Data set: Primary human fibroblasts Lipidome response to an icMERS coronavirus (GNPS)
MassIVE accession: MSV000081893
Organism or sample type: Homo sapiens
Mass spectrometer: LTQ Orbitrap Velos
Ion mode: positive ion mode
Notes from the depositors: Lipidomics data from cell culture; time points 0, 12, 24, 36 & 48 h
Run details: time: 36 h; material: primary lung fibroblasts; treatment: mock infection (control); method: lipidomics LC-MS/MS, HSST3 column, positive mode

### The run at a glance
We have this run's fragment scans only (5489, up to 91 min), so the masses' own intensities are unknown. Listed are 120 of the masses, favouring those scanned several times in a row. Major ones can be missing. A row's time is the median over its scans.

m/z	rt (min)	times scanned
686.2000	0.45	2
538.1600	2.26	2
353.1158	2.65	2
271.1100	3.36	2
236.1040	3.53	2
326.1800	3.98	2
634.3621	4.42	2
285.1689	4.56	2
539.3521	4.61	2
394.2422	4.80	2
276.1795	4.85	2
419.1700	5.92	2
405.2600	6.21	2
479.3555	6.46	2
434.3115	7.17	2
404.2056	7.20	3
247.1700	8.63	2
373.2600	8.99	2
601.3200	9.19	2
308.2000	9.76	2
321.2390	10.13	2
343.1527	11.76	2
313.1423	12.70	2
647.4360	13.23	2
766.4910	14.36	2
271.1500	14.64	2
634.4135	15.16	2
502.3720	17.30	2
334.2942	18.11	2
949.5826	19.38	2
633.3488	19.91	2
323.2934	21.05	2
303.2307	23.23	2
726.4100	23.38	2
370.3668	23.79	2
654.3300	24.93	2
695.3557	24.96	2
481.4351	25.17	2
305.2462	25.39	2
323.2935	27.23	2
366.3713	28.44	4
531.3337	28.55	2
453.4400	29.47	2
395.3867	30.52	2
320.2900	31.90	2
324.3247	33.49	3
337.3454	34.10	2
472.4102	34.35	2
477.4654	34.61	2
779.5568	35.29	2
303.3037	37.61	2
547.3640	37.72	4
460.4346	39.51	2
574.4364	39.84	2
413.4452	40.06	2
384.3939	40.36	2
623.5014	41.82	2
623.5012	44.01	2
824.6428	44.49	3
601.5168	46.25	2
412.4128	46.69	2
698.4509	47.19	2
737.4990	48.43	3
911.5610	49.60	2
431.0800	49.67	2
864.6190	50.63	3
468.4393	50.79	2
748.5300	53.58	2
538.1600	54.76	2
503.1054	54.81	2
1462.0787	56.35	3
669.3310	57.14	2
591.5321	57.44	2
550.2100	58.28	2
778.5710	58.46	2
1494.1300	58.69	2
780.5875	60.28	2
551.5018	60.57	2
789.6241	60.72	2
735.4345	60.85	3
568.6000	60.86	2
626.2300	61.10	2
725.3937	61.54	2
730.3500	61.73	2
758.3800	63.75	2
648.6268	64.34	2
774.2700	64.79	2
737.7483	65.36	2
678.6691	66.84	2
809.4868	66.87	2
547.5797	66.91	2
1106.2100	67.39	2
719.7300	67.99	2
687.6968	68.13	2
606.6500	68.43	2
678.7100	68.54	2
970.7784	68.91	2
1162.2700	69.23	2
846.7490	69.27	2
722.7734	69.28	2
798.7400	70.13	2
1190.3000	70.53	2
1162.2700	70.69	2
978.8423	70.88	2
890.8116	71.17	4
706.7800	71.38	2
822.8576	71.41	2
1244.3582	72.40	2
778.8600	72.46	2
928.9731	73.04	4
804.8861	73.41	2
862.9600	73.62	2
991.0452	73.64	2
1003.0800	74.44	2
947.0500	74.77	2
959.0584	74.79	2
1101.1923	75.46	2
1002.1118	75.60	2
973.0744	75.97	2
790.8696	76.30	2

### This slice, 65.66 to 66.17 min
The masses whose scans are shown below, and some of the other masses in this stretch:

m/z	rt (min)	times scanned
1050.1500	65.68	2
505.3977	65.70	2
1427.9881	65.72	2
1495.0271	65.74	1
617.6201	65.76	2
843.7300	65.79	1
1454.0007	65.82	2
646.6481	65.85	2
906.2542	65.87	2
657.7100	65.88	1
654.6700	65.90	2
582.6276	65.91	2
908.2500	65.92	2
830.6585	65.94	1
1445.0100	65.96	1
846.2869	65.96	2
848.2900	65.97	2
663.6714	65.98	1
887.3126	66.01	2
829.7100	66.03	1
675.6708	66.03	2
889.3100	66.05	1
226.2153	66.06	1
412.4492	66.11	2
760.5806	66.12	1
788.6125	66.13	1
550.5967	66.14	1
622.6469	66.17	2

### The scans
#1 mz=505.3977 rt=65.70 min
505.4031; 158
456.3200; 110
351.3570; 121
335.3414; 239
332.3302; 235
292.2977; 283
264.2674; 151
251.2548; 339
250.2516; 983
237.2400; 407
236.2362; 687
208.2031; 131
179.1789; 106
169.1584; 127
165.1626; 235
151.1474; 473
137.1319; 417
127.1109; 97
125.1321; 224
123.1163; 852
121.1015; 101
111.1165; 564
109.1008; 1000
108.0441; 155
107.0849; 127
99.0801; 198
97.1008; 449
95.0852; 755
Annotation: Best ion formula, uncertain: C30H53N2O4+. This scan alone may not settle the call.
Assigned peaks:
  95.0852 C7H11+
  97.1008 C7H13+
  99.0801 C6H11O+
  107.0849 C8H11+
  108.0441 C6H6NO+
  109.1008 C8H13+
  111.1165 C8H15+
  121.1015 C9H13+
  123.1163 C9H15+
  125.1321 C9H17+
  127.1109 C8H15O+
  137.1319 C10H17+
  151.1474 C11H19+
  165.1626 C12H21+
  169.1584 C11H21O+
  179.1789 C13H23+
  236.2362 C16H30N+
  250.2516 C17H32N+
  264.2674 C18H34N+
  292.2977 C20H38N+
  332.3302 C23H42N+
  335.3414 C22H43N2+
  505.4031 precursor

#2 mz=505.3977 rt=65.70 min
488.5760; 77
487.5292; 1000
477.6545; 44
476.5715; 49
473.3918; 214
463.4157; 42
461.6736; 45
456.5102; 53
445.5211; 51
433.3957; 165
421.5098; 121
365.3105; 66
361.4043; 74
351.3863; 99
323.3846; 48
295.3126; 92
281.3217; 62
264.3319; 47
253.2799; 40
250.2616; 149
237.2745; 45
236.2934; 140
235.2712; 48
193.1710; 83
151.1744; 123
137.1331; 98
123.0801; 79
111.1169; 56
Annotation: Best ion formula, uncertain: C30H53N2O4+. This scan alone may not settle the call. Some main peaks are unassigned, so the spectrum may be mixed.

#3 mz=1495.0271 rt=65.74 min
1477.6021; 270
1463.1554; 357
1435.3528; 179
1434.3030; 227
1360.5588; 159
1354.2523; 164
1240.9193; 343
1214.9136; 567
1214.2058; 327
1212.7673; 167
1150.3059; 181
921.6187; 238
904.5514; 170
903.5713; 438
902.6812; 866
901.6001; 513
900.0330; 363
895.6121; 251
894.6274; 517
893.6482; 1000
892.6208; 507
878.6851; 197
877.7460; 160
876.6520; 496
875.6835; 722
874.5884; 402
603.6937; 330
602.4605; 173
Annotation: Best ion formula, uncertain: C83H150NO17P2+. Some main peaks are unassigned, so the spectrum may be mixed.

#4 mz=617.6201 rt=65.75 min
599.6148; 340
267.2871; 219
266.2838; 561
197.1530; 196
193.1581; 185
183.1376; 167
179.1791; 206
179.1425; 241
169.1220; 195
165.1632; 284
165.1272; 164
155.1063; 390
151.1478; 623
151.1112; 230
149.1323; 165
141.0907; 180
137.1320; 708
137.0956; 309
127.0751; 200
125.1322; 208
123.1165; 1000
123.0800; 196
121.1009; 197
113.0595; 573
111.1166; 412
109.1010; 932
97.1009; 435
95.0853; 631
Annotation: Candidate ion formulas, none certain: C42H81O2+ 0.63. Assuming C42H81O2+: fragment formulas: 599.6148 C42H79O+, 197.1530 C12H21O2+, 193.1581 C13H21O+, 183.1376 C11H19O2+, 179.1791 C13H23+, 179.1425 C12H19O+, 169.1220 C10H17O2+, 165.1632 C12H21+, 165.1272 C11H17O+, 155.1063 C9H15O2+, 151.1478 C11H19+, 151.1112 C10H15O+, 149.1323 C11H17+, 141.0907 C8H13O2+, 137.1320 C10H17+, 137.0956 C9H13O+, 127.0751 C7H11O2+, 125.1322 C9H17+, 123.1165 C9H15+, 123.0800 C8H11O+, 121.1009 C9H13+, 113.0595 C6H9O2+, 111.1166 C8H15+, 109.1010 C8H13+, 97.1009 C7H13+, 95.0853 C7H11+.

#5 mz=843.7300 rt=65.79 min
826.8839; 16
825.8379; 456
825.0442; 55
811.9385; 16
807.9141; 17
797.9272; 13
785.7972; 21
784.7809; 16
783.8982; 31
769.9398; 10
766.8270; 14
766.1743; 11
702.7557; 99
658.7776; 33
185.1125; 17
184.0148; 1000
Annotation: [M+H]+ of SM 44:1;O2, C49H99N2O6P. This scan alone may not settle the call.
Assigned peaks:
  184.0148 C7H7NO3P+

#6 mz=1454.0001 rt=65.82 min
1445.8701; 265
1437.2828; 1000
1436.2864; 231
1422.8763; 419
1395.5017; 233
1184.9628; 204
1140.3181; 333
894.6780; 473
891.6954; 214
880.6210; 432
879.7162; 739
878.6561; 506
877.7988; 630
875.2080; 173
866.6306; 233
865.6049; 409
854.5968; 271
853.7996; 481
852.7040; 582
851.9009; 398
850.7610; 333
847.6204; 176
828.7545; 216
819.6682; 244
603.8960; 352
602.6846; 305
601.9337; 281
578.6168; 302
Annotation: Best ion formula, uncertain: C81H147O17P2+. This ion alone may not settle the call. Some main peaks are unassigned, so the spectrum may be mixed.

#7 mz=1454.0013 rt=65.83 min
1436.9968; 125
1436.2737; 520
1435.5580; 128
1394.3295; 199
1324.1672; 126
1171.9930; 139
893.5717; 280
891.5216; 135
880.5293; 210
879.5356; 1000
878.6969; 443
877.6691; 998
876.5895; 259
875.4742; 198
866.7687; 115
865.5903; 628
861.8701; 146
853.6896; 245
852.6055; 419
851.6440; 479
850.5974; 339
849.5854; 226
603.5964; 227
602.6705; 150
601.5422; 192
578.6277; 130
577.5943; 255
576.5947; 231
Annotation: Best ion formula, uncertain: C81H147O17P2+. This ion alone may not settle the call. Some main peaks are unassigned, so the spectrum may be mixed.

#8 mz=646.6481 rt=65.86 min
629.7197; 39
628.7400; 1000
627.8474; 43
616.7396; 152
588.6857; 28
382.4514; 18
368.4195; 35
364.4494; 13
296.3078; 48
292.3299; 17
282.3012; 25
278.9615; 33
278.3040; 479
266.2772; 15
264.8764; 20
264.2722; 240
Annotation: Composition C43H84NO2+; not identified further. This scan alone may not settle the call. Some main peaks are unassigned, so the spectrum may be mixed.

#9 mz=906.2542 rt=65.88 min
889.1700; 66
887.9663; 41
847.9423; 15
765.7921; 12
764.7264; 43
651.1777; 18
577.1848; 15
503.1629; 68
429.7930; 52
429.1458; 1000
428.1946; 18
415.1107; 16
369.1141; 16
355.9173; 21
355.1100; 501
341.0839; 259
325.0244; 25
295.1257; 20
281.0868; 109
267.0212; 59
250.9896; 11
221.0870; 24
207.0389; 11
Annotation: Likely siloxane background ion. This scan alone may not settle the call.

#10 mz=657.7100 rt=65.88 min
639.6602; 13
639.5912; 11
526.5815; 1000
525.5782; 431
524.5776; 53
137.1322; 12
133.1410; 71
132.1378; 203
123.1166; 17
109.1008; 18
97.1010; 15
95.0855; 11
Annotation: Likely inorganic or metal-containing ion.

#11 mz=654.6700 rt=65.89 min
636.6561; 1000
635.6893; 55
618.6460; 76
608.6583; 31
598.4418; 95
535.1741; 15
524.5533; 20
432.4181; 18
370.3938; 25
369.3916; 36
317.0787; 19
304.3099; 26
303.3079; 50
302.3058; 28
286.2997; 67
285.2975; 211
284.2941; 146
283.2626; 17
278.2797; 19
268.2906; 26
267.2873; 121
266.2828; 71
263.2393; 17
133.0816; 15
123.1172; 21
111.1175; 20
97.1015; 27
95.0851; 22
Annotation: Likely inorganic or metal-containing ion. This scan alone may not settle the call.

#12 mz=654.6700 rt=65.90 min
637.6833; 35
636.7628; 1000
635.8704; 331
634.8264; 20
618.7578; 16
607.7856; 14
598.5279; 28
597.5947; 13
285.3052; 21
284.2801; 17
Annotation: Likely inorganic or metal-containing ion. This scan alone may not settle the call.

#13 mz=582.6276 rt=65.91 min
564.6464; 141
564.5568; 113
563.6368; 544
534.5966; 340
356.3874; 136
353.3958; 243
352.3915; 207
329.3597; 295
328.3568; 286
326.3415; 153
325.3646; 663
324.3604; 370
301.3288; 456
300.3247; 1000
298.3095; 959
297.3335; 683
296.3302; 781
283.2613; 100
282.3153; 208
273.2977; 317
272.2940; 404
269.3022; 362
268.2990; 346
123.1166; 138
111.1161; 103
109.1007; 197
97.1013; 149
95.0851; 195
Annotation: Low-mass fragments fit 123.1166 C9H15+, 111.1161 C8H15+, 109.1007 C8H13+, 97.1013 C7H13+, 95.0851 C7H11+.

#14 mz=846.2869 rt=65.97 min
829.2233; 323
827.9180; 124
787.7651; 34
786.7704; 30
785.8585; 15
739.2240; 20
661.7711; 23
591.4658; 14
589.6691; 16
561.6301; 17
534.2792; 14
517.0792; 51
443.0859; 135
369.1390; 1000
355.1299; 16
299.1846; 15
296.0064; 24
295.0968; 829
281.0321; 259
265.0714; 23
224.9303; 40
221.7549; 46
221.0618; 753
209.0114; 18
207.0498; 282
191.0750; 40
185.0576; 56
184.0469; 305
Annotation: Likely siloxane background ion. This scan alone may not settle the call.

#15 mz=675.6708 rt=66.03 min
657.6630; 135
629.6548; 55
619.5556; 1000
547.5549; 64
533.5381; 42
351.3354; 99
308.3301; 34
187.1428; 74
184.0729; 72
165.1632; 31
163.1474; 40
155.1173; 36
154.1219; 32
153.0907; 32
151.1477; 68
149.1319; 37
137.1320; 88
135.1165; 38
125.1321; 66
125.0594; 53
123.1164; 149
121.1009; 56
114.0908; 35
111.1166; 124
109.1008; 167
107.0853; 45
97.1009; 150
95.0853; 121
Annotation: Neutral losses: H2O to 657.6630. Low-mass fragments fit 151.1477 C11H19+, 137.1320 C10H17+, 125.1321 C9H17+, 123.1164 C9H15+, 121.1009 C9H13+, 111.1166 C8H15+, 109.1008 C8H13+, 97.1009 C7H13+, 95.0853 C7H11+.

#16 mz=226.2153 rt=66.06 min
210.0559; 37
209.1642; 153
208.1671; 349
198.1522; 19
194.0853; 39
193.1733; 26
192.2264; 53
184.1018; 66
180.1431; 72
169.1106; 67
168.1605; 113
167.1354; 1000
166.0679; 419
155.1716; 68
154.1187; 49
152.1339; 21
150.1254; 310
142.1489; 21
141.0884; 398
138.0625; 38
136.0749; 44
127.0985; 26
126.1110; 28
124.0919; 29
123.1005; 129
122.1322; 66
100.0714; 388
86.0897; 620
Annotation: Best ion formula, uncertain: C14H28NO+. This scan alone may not settle the call. Some main peaks are unassigned, so the spectrum may be mixed.

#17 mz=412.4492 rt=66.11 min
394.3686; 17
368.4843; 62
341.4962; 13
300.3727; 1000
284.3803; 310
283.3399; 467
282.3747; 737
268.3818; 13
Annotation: Best ion formula, uncertain: C27H58NO+.

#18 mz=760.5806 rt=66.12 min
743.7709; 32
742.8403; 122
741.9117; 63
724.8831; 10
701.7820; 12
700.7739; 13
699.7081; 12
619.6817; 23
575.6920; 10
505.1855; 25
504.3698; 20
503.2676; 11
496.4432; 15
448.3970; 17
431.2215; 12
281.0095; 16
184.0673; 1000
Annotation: Composition C42H83NO8P+; not identified further. Some main peaks are unassigned, so the spectrum may be mixed.

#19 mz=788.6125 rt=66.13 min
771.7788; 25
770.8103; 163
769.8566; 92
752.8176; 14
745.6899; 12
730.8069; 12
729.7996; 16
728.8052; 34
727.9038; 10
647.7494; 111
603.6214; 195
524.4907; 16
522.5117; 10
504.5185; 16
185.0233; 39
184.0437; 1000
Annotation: Composition C44H87NO8P+; not identified further. This scan alone may not settle the call.

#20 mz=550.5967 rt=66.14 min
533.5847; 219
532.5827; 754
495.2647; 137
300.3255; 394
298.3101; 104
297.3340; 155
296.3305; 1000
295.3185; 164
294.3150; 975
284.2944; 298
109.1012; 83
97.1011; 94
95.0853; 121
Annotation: Low-mass fragments fit 109.1012 C8H13+, 97.1011 C7H13+, 95.0853 C7H11+.

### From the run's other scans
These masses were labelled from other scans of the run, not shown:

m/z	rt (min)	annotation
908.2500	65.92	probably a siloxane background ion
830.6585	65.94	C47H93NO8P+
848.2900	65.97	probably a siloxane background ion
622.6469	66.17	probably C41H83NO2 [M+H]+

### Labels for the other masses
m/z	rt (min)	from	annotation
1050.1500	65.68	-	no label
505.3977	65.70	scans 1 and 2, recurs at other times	tentatively C30H53N2O4+ (perhaps background, or a peak's tail)
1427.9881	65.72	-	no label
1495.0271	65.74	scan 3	tentatively C83H150NO17P2+ (the spectrum may be mixed)
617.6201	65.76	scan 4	no label
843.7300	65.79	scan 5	likely SM 44:1;O2, C49H99N2O6P [M+H]+
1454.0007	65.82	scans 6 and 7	tentatively C81H147O17P2+ (the spectrum may be mixed)
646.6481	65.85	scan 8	probably C43H84NO2+ (the spectrum may be mixed)
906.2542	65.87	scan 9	probably a siloxane background ion
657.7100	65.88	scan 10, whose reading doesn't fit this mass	no label
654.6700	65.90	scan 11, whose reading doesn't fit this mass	no label
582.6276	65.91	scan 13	no label
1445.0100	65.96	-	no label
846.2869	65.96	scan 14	probably a siloxane background ion
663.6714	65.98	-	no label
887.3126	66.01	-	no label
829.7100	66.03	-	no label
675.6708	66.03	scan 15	no label
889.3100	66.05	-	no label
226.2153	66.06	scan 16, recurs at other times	tentatively C14H28NO+ (the spectrum may be mixed) (perhaps background, or a peak's tail)
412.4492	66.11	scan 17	tentatively C27H58NO+
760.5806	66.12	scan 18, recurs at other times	probably C42H83NO8P+ (the spectrum may be mixed) (perhaps background, or a peak's tail)
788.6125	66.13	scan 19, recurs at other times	probably C44H87NO8P+ (perhaps background, or a peak's tail)
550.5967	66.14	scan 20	no label